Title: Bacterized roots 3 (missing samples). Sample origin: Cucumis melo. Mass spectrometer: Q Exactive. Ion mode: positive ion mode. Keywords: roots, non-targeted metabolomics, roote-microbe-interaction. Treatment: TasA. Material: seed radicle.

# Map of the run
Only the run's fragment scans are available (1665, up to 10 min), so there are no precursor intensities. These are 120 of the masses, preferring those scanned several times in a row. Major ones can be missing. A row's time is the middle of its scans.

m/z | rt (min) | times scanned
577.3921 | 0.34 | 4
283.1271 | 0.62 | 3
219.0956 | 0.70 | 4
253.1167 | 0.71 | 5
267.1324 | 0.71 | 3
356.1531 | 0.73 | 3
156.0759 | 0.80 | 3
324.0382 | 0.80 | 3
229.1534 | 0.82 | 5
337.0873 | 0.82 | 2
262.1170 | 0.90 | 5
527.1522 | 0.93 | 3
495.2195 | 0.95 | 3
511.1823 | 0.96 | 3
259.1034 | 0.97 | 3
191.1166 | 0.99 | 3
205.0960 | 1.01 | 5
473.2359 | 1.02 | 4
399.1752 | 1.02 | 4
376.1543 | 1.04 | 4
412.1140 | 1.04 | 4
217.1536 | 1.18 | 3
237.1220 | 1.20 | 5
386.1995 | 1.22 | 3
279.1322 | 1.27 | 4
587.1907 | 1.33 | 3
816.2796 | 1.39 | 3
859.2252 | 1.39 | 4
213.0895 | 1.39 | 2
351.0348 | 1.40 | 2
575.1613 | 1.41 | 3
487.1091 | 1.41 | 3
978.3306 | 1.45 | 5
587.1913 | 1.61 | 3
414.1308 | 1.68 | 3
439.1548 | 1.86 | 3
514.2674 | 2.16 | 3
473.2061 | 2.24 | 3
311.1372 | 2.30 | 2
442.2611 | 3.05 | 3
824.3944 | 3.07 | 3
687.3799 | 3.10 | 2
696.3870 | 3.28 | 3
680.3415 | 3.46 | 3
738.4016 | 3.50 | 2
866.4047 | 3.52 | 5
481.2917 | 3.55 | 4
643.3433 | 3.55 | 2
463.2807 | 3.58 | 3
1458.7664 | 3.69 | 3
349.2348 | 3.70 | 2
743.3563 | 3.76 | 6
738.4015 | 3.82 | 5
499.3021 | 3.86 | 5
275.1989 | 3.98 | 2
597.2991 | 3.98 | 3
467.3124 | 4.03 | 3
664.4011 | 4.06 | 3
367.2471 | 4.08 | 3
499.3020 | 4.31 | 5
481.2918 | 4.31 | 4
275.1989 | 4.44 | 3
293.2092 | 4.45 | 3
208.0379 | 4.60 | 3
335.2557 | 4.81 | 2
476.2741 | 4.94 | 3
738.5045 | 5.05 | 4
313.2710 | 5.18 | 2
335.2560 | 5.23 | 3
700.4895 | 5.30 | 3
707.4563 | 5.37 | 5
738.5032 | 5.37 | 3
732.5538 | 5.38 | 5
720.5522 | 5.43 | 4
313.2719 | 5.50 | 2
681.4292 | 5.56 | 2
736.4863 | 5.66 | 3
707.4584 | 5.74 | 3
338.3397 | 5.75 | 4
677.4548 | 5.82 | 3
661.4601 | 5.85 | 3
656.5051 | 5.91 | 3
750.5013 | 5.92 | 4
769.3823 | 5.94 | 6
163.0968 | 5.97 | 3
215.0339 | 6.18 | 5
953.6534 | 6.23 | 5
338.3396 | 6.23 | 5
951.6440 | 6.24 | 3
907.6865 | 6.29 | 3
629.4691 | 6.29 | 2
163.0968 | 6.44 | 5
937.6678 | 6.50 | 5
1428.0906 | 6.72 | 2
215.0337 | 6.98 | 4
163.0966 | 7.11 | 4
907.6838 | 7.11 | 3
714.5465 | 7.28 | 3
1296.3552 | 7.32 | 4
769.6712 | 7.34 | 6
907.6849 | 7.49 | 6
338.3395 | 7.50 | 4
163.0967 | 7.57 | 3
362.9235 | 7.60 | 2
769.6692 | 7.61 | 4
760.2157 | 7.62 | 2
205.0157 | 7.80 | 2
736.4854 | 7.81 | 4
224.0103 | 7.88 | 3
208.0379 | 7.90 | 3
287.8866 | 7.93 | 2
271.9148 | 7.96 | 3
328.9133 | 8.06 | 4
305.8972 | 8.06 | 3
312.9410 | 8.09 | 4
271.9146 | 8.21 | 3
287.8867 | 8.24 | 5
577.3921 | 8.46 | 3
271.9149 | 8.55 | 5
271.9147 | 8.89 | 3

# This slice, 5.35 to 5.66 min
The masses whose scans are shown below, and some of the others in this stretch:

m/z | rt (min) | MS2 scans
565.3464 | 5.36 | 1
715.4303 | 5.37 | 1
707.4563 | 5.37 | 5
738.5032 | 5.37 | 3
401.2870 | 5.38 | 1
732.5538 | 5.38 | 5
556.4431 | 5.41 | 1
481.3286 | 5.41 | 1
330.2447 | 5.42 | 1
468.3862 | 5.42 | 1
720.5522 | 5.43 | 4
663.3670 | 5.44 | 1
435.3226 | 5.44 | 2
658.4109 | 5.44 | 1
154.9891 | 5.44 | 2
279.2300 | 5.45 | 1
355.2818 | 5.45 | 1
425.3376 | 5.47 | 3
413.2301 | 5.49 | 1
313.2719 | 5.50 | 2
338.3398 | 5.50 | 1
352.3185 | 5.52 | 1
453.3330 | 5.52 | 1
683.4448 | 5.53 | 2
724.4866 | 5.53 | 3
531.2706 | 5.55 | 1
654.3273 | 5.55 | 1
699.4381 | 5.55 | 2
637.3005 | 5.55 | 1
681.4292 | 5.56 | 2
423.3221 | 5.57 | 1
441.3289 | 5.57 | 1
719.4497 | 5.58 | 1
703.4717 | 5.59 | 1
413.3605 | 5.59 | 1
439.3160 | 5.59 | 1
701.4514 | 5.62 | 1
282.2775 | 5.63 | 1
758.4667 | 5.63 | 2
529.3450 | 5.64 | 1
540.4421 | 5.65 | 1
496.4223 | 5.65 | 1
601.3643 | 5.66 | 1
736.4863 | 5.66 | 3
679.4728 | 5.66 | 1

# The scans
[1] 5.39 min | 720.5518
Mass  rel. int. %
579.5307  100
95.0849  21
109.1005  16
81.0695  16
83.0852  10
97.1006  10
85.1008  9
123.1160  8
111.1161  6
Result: PE 34:0, C39H78NO8P, [M+H]+; phosphatidylethanolamine by its class-specific fragments. Only the total of carbons and double bonds is known.
Assigned peaks:
  579.5307 = C37H71O4+
  123.1160 = C9H15+
  111.1161 = C8H15+
  109.1005 = C8H13+
  97.1006 = C7H13+
  95.0849 = C7H11+
  85.1008 = C6H13+
  83.0852 = C6H11+
  81.0695 = C6H9+

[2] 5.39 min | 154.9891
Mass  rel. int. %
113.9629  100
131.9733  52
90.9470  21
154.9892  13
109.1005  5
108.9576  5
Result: Probably not a sample metabolite as such: iron adduct ion, FeC4H7N2O+.

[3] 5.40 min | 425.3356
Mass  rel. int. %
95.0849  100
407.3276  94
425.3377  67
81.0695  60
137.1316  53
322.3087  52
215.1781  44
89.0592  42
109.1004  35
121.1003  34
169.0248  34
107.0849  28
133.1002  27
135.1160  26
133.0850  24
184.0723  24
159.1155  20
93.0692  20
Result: Fragments with one fitting formula: 159.1155 C12H15+, 137.1316 C10H17+, 135.1160 C10H15+, 133.1002 C10H13+, 133.0850 C6H13O3+, 121.1003 C9H13+, 109.1004 C8H13+, 107.0849 C8H11+, 95.0849 C7H11+, 93.0692 C7H9+, 89.0592 C4H9O2+, 81.0695 C6H9+. Often a marker: 133.0850 (polyethylene glycol unit), 89.0592 (polyethylene glycol unit); isomers are possible.

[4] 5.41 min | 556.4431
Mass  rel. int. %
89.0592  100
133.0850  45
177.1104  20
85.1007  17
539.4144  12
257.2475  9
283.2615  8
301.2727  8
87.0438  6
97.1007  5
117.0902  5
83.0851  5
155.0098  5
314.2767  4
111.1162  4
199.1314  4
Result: Fragments with one fitting formula: 133.0850 C6H13O3+, 117.0902 C6H13O2+, 97.1007 C7H13+, 89.0592 C4H9O2+, 87.0438 C4H7O2+, 85.1007 C6H13+. Often a marker: 133.0850 (polyethylene glycol unit), 89.0592 (polyethylene glycol unit); isomers are possible.

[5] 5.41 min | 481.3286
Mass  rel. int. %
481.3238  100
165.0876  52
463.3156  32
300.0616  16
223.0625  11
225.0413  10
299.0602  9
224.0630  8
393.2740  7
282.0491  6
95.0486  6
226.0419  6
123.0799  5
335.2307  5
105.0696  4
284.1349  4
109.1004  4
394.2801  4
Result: Fragments with one fitting formula: 123.0799 C8H11O+, 109.1004 C8H13+, 105.0696 C8H9+, 95.0486 C6H7O+.

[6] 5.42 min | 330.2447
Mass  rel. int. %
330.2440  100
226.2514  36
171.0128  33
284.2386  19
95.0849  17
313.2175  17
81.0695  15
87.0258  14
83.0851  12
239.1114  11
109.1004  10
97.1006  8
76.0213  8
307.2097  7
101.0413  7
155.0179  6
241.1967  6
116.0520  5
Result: Likely formula C18H35NO2S ([M+H]+, ion C18H36NO2S+). Likely class: Carboxylic acids and derivatives.
Possible structures for C18H35NO2S [M+H]+ (probability):
  CCCCCCCCCCCCCCC1NC(C(=O)O)CS1 (in silico) (21%)
  none of these (79%)
Assigned peaks:
  330.2440 = C18H36NO2S+ precursor
  313.2175 = C18H33O2S+
  284.2386 = C17H34NS+
  241.1967 = C15H29S+
  226.2514 = C15H32N+
  116.0520 = C5H10NS+
  109.1004 = C8H13+
  101.0413 = C5H9S+
  97.1006 = C7H13+
  95.0849 = C7H11+
  87.0258 = C4H7S+
  83.0851 = C6H11+
  81.0695 = C6H9+
  76.0213 = C2H6NS+

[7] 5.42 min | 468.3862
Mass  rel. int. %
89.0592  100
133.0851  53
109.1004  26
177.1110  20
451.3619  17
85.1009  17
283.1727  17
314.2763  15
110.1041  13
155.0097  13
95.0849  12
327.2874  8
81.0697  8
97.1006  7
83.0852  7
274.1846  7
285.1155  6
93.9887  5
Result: Likely formula C24H50O7 ([M+NH4]+, ion C24H54NO7+).
Possible structures for C24H50O7 [M+NH4]+ (probability):
  Hexaethylene glycol monododecyl ether, CCCCCCCCCCCCOCCOCCOCCOCCOCCOCCO (38%)
  CCCCCCCCCCC(C)OCCOCCOCCOCCOCCOCCO (in silico) (5%)
  none of these (57%)
Assigned peaks:
  451.3619 = C24H51O7+
  283.1727 = C12H27O7+
  109.1004 = C8H13+
  97.1006 = C7H13+
  95.0849 = C7H11+
  85.1009 = C6H13+
  83.0852 = C6H11+
  81.0697 = C6H9+

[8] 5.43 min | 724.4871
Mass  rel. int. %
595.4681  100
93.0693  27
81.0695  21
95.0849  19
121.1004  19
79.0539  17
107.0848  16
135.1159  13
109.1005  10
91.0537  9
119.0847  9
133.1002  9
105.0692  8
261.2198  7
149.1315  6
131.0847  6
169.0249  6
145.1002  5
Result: Best ion formula, uncertain: C40H71NO8P+.
Assigned peaks:
  261.2198 = C18H29O+
  169.0249 = C4H10O5P+
  149.1315 = C11H17+
  145.1002 = C11H13+
  135.1159 = C10H15+
  133.1002 = C10H13+
  131.0847 = C10H11+
  121.1004 = C9H13+
  119.0847 = C9H11+
  109.1005 = C8H13+
  107.0848 = C8H11+
  105.0692 = C8H9+
  95.0849 = C7H11+
  93.0693 = C7H9+
  91.0537 = C7H7+
  81.0695 = C6H9+
  79.0539 = C6H7+

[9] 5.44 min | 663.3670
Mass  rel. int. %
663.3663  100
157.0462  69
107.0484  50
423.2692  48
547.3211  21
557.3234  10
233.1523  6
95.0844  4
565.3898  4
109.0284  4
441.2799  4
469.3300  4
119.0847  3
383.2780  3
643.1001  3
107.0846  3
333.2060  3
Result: Formula candidates: C34H56NaO11+, score 0.47. Fragments with one fitting formula: 109.0284 C6H5O2+, 107.0484 C7H7O+, 95.0844 C7H11+.

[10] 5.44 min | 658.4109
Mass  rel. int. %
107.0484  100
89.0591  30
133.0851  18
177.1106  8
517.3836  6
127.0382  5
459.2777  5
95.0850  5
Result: Formula candidates: C34H60NO11+, score 0.53. The first would be C34H56O11 as [M+NH4]+. Under C34H60NO11+: assigned product ions: 517.3836 C32H53O5+, 459.2777 C20H43O11+, 177.1106 C8H17O4+, 133.0851 C6H13O3+, 127.0382 C6H7O3+, 107.0484 C7H7O+, 95.0850 C7H11+, 89.0591 C4H9O2+.

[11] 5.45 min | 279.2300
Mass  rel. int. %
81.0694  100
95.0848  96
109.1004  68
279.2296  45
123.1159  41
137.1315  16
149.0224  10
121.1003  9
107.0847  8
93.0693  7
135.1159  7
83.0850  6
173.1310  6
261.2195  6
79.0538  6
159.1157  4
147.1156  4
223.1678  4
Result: FA 18:3, C18H30O2, [M+H]+ (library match). Double-bond position and branching are not determined.
Assigned peaks:
  279.2296 = C18H31O2+ precursor
  261.2195 = C18H29O+
  223.1678 = C14H23O2+
  147.1156 = C11H15+
  137.1315 = C10H17+
  135.1159 = C10H15+
  123.1159 = C9H15+
  121.1003 = C9H13+
  109.1004 = C8H13+
  107.0847 = C8H11+
  95.0848 = C7H11+
  93.0693 = C7H9+
  83.0850 = C6H11+
  81.0694 = C6H9+
  79.0538 = C6H7+

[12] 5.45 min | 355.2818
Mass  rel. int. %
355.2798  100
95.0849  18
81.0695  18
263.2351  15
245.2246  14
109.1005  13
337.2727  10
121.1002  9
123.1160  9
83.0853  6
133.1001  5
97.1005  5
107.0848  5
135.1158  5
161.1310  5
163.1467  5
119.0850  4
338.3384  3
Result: [M+H]+ of MG 18:2, C21H38O4; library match, given at the level the spectrum supports.
Assigned peaks:
  355.2798 = C21H39O4+ precursor
  337.2727 = C21H37O3+
  263.2351 = C18H31O+
  245.2246 = C18H29+
  163.1467 = C12H19+
  161.1310 = C12H17+
  135.1158 = C10H15+
  133.1001 = C10H13+
  123.1160 = C9H15+
  121.1002 = C9H13+
  119.0850 = C9H11+
  109.1005 = C8H13+
  107.0848 = C8H11+
  97.1005 = C7H13+
  95.0849 = C7H11+
  83.0853 = C6H11+
  81.0695 = C6H9+

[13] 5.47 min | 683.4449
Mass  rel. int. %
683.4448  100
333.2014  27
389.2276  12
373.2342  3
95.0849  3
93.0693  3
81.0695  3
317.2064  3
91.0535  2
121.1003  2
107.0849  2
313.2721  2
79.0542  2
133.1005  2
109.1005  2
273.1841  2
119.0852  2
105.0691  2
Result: Likely formula C39H64O8 ([M+Na]+, ion C39H64NaO8+).
Assigned peaks:
  683.4448 = C39H64NaO8+ precursor
  389.2276 = C21H34NaO5+
  333.2014 = C18H30NaO4+
  317.2064 = C18H30NaO3+
  313.2721 = C19H37O3+
  273.1841 = C18H25O2+
  133.1005 = C10H13+
  121.1003 = C9H13+
  119.0852 = C9H11+
  109.1005 = C8H13+
  107.0849 = C8H11+
  105.0691 = C8H9+
  95.0849 = C7H11+
  93.0693 = C7H9+
  91.0535 = C7H7+
  81.0695 = C6H9+
  79.0542 = C6H7+

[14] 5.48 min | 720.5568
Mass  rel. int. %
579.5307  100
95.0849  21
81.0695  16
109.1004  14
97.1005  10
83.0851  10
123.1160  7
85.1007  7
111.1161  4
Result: Formula candidates: C39H78NO10+, score 0.81. Under C39H78NO10+: peaks explained: 579.5307 C37H71O4+, 123.1160 C9H15+, 111.1161 C8H15+, 109.1004 C8H13+, 97.1005 C7H13+, 95.0849 C7H11+, 85.1007 C6H13+, 83.0851 C6H11+, 81.0695 C6H9+.

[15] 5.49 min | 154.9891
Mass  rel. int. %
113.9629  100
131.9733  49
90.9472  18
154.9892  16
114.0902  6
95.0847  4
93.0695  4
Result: Probably not a sample metabolite as such: iron adduct ion, FeC4H7N2O+.

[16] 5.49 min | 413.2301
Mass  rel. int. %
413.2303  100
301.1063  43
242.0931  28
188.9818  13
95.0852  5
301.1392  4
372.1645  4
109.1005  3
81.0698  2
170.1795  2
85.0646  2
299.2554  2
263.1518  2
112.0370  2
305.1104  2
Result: Likely formula C20H38O5S ([M+Na]+, ion C20H38NaO5S+).
Possible structures for C20H38O5S [M+Na]+ (probability):
  CCCCC(CC)COC(=O)CS(=O)CC(=O)OCC(CC)CCCC (in silico) (11%)
  none of these (89%)
Assigned peaks:
  413.2303 = C20H38NaO5S+ precursor
  301.1063 = C12H22NaO5S+
  299.2554 = C18H35O3+
  188.9818 = C4H6NaO5S+
  109.1005 = C8H13+
  95.0852 = C7H11+
  85.0646 = C5H9O+
  81.0698 = C6H9+

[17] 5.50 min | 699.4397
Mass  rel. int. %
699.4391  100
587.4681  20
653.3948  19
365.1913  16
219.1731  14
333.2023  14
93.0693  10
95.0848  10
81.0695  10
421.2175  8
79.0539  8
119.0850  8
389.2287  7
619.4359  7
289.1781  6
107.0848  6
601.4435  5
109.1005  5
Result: Fragments with one fitting formula: 119.0850 C9H11+, 109.1005 C8H13+, 107.0848 C8H11+, 95.0848 C7H11+, 93.0693 C7H9+, 81.0695 C6H9+, 79.0539 C6H7+.

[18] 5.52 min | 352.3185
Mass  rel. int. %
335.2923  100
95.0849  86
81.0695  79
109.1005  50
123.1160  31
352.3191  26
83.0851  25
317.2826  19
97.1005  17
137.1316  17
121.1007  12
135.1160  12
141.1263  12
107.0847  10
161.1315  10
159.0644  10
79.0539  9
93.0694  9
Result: A weak lead: FA 22:3, C22H38O2, [M+NH4]+.
Assigned peaks:
  352.3191 = C22H42NO2+ precursor
  335.2923 = C22H39O2+
  317.2826 = C22H37O+
  161.1315 = C12H17+
  141.1263 = C9H17O+
  137.1316 = C10H17+
  135.1160 = C10H15+
  123.1160 = C9H15+
  121.1007 = C9H13+
  109.1005 = C8H13+
  107.0847 = C8H11+
  97.1005 = C7H13+
  95.0849 = C7H11+
  93.0694 = C7H9+
  83.0851 = C6H11+
  81.0695 = C6H9+
  79.0539 = C6H7+

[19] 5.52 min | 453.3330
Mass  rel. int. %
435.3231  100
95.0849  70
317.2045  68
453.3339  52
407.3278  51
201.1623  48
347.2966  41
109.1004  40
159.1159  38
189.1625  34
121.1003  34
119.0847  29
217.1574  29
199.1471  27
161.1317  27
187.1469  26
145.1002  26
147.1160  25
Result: The ion is C30H45O3+.
Assigned peaks:
  453.3339 = C30H45O3+ precursor
  435.3231 = C30H43O2+
  407.3278 = C29H43O+
  217.1574 = C15H21O+
  201.1623 = C15H21+
  199.1471 = C15H19+
  189.1625 = C14H21+
  187.1469 = C14H19+
  161.1317 = C12H17+
  159.1159 = C12H15+
  147.1160 = C11H15+
  145.1002 = C11H13+
  121.1003 = C9H13+
  119.0847 = C9H11+
  109.1004 = C8H13+
  95.0849 = C7H11+

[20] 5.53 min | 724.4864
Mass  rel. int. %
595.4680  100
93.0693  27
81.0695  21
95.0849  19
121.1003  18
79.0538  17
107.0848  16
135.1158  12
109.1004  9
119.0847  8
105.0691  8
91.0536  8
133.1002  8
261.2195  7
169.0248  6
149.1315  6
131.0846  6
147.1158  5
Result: Best ion formula, uncertain: C40H71NO8P+.
Assigned peaks:
  261.2195 = C18H29O+
  169.0248 = C4H10O5P+
  149.1315 = C11H17+
  147.1158 = C11H15+
  135.1158 = C10H15+
  133.1002 = C10H13+
  131.0846 = C10H11+
  121.1003 = C9H13+
  119.0847 = C9H11+
  109.1004 = C8H13+
  107.0848 = C8H11+
  105.0691 = C8H9+
  95.0849 = C7H11+
  93.0693 = C7H9+
  91.0536 = C7H7+
  81.0695 = C6H9+
  79.0538 = C6H7+

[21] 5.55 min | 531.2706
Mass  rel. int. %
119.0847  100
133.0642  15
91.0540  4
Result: Formula candidates: C33H39O6+, score 0.68; C25H43N2O8S+, score 0.11. Under C33H39O6+: assigned ions: 133.0642 C9H9O+, 119.0847 C9H11+, 91.0540 C7H7+.

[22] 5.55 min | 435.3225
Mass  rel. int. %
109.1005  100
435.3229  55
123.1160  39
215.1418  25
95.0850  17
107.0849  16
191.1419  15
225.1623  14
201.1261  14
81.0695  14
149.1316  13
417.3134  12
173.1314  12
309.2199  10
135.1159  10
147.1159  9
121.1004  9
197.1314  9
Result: The ion is C30H43O2+.
Assigned peaks:
  435.3229 = C30H43O2+ precursor
  417.3134 = C30H41O+
  309.2199 = C22H29O+
  225.1623 = C17H21+
  215.1418 = C15H19O+
  201.1261 = C14H17O+
  197.1314 = C15H17+
  191.1419 = C13H19O+
  173.1314 = C13H17+
  149.1316 = C11H17+
  147.1159 = C11H15+
  135.1159 = C10H15+
  123.1160 = C9H15+
  121.1004 = C9H13+
  109.1005 = C8H13+
  107.0849 = C8H11+
  95.0850 = C7H11+
  81.0695 = C6H9+

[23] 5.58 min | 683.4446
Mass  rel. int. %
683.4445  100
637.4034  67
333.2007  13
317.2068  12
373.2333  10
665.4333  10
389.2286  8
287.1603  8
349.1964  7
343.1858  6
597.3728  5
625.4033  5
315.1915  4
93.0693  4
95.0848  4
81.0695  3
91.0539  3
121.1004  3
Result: Best ion formula, uncertain: C39H64NaO8+.
Assigned peaks:
  683.4445 = C39H64NaO8+ precursor
  665.4333 = C39H62NaO7+
  637.4034 = C37H58NaO7+
  349.1964 = C18H30NaO5+
  343.1858 = C19H28NaO4+
  333.2007 = C18H30NaO4+
  317.2068 = C18H30NaO3+
  315.1915 = C18H28NaO3+
  287.1603 = C16H24NaO3+
  121.1004 = C9H13+
  95.0848 = C7H11+
  93.0693 = C7H9+
  91.0539 = C7H7+
  81.0695 = C6H9+

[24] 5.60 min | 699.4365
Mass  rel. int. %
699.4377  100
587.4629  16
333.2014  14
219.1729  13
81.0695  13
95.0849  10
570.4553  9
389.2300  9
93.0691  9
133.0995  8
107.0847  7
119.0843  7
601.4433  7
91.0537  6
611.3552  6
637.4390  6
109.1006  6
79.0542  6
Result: Fragments with one fitting formula: 119.0843 C9H11+, 109.1006 C8H13+, 107.0847 C8H11+, 95.0849 C7H11+, 93.0691 C7H9+, 91.0537 C7H7+, 81.0695 C6H9+, 79.0542 C6H7+. Often a marker: 91.0537 (benzyl or tropylium); isomers are possible.

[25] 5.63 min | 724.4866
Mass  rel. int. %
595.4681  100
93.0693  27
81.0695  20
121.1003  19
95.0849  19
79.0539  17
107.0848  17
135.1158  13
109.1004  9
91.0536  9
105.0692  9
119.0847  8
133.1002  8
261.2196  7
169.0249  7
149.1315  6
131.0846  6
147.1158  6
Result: Best ion formula, uncertain: C40H71NO8P+.
Assigned peaks:
  261.2196 = C18H29O+
  169.0249 = C4H10O5P+
  149.1315 = C11H17+
  147.1158 = C11H15+
  135.1158 = C10H15+
  133.1002 = C10H13+
  131.0846 = C10H11+
  121.1003 = C9H13+
  119.0847 = C9H11+
  109.1004 = C8H13+
  107.0848 = C8H11+
  105.0692 = C8H9+
  95.0849 = C7H11+
  93.0693 = C7H9+
  91.0536 = C7H7+
  81.0695 = C6H9+
  79.0539 = C6H7+

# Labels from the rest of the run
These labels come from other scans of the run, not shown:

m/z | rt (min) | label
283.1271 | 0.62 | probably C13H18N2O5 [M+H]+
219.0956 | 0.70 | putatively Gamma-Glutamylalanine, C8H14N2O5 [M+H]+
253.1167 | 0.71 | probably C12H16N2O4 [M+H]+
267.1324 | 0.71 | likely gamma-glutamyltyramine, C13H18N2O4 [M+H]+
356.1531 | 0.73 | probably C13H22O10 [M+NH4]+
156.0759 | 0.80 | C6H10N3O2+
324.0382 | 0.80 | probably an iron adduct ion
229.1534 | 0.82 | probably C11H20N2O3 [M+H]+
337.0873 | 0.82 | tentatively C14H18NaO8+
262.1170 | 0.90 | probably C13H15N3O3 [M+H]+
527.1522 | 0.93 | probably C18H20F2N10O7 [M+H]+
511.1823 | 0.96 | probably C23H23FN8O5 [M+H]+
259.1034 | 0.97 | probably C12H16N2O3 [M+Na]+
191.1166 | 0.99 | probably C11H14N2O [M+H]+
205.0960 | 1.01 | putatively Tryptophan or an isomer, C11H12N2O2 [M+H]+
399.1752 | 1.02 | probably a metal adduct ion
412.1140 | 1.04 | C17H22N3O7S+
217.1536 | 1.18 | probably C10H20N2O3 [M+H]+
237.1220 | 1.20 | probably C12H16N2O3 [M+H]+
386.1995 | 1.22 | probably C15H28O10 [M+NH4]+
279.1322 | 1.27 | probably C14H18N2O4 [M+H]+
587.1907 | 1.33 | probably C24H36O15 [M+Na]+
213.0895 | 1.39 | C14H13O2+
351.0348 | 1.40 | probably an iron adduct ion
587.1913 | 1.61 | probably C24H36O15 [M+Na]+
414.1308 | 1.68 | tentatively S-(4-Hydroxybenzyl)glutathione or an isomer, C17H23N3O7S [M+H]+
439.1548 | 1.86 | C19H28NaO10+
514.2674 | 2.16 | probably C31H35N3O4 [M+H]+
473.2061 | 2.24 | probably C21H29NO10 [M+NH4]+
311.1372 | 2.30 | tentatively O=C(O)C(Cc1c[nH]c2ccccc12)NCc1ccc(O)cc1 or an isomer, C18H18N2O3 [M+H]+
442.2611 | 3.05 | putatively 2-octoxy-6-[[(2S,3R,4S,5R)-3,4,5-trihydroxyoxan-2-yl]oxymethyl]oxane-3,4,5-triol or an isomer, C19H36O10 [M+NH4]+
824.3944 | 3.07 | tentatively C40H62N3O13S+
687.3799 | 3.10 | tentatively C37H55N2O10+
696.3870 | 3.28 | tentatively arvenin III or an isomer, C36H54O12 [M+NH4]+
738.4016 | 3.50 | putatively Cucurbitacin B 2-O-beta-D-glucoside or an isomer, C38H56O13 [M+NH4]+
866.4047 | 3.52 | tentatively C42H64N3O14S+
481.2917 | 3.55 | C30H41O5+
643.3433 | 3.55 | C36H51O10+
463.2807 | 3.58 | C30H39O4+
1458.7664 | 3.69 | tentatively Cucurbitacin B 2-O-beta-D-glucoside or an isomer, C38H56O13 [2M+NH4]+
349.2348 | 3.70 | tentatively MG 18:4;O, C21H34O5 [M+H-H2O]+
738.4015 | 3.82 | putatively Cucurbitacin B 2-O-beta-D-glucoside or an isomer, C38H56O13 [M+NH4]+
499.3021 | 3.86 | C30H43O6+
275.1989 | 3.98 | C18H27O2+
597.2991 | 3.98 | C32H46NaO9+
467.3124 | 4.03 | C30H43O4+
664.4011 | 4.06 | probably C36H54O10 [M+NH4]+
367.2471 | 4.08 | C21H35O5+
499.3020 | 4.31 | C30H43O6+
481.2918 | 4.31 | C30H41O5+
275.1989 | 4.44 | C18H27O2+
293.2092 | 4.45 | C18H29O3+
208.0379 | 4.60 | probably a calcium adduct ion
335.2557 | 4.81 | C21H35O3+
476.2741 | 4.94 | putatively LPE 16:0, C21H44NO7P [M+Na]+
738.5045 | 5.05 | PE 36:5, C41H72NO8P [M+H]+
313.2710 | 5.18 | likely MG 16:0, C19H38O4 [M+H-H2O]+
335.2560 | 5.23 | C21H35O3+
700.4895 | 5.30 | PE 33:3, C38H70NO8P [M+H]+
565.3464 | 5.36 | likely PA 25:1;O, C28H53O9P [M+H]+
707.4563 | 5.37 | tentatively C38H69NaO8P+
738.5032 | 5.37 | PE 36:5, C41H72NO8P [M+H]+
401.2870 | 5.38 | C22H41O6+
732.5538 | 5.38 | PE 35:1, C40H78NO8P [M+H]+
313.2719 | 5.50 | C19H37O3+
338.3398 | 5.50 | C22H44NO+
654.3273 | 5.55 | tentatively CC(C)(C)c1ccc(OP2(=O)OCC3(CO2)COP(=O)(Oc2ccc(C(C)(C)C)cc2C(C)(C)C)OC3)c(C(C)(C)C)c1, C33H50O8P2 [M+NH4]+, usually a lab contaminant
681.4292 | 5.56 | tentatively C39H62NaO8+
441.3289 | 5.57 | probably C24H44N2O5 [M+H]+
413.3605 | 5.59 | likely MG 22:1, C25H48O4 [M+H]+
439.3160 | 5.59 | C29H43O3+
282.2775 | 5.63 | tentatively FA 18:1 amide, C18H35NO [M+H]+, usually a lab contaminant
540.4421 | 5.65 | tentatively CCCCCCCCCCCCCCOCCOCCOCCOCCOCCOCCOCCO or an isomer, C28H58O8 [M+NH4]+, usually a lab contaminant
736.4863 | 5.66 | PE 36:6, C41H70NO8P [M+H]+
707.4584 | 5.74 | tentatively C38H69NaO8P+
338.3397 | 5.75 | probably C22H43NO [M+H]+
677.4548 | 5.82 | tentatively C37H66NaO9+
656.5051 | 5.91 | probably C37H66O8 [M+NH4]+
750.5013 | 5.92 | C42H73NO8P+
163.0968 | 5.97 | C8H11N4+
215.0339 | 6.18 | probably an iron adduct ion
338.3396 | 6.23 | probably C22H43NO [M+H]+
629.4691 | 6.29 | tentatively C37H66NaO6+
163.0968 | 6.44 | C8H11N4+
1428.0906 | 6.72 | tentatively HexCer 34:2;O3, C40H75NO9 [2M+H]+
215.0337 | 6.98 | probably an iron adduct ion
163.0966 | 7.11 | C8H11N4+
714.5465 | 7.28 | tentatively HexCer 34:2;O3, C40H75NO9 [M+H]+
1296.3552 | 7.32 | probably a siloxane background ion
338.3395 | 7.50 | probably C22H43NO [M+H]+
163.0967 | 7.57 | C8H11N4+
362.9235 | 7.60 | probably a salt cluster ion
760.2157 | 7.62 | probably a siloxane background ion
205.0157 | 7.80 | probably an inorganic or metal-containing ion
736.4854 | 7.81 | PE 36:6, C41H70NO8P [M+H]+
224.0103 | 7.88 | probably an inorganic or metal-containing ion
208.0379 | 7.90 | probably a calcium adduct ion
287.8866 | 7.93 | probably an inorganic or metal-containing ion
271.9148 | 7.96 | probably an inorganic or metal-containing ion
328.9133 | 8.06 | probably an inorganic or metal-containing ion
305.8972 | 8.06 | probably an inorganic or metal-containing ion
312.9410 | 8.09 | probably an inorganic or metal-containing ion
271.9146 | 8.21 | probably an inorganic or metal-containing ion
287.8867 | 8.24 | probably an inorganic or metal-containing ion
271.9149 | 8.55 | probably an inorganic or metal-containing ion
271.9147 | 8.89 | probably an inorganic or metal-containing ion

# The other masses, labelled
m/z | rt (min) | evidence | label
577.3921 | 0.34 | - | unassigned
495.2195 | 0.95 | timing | probably [2M+Na]+ of the molecule that gives 259.1034 (C12H16N2O3)
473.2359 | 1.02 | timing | probably [2M+H]+ of the molecule that gives 259.1034 (C12H16N2O3)
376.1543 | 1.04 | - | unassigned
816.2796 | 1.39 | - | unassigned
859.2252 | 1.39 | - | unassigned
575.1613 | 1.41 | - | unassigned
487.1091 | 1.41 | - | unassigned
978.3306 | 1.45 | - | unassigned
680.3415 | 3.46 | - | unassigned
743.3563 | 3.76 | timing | probably [M+Na]+ of the molecule that gives 738.4015 (putatively Cucurbitacin B 2-O-beta-D-glucoside or an isomer)
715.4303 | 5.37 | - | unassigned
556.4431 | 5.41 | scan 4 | unassigned
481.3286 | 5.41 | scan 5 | unassigned
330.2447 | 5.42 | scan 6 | probably C18H35NO2S [M+H]+
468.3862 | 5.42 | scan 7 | probably C24H50O7 [M+NH4]+
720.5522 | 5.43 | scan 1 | PE 34:0, C39H78NO8P [M+H]+
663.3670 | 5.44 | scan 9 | unassigned
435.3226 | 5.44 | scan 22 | C30H43O2+
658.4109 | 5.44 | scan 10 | unassigned
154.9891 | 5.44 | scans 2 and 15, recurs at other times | probably an iron adduct ion (perhaps background, or a peak's tail)
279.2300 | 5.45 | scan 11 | putatively FA 18:3, C18H30O2 [M+H]+
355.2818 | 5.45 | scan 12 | putatively MG 18:2, C21H38O4 [M+H]+
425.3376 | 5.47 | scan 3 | unassigned
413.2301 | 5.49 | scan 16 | probably C20H38O5S [M+Na]+
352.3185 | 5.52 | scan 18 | tentatively FA 22:3, C22H38O2 [M+NH4]+
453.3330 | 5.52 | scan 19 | C30H45O3+
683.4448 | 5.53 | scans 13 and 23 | probably C39H64O8 [M+Na]+
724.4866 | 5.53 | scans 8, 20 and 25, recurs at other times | tentatively C40H71NO8P+ (perhaps background, or a peak's tail)
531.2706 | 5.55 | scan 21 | unassigned
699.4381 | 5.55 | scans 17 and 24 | unassigned
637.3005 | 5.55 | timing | probably [M+H]+ of the molecule that gives 654.3273 (C33H50O8P2), usually a lab contaminant
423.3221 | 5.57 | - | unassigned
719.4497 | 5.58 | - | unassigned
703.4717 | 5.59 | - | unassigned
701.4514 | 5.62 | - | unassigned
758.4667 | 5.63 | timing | probably [M+Na]+ of the molecule that gives 736.4863 (PE 36:6)
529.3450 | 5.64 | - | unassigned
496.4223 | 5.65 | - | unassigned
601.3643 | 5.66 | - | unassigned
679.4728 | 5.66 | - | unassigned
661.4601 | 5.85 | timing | probably [M+Na]+ of the molecule that gives 656.5051 (C37H66O8)
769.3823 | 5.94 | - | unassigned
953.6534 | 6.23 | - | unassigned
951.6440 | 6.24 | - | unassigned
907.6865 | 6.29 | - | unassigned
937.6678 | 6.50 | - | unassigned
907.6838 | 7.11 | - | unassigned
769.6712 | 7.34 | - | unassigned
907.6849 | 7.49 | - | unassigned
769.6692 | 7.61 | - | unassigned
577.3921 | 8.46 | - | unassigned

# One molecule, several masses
- At 0.97 min, 3 masses probably come from one molecule, C12H16N2O3: 259.1034 [M+Na]+, 473.2359 [2M+H]+ and 495.2195 [2M+Na]+.
- At 3.82 min, 2 masses probably come from one molecule, putatively Cucurbitacin B 2-O-beta-D-glucoside or an isomer (C38H56O13): 738.4015 [M+NH4]+ and 743.3563 [M+Na]+.
- At 5.55 min, 2 masses probably come from one molecule, tentatively CC(C)(C)c1ccc(OP2(=O)OCC3(CO2)COP(=O)(Oc2ccc(C(C)(C)C)cc2C(C)(C)C)OC3)c(C(C)(C)C)c1 (C33H50O8P2), usually a lab contaminant: 654.3273 [M+NH4]+ and 637.3005 [M+H]+.
- At 5.66 min, 2 masses probably come from one molecule, PE 36:6 (C41H70NO8P): 736.4863 [M+H]+ and 758.4667 [M+Na]+.
- At 5.91 min, 2 masses probably come from one molecule, C37H66O8: 656.5051 [M+NH4]+ and 661.4601 [M+Na]+.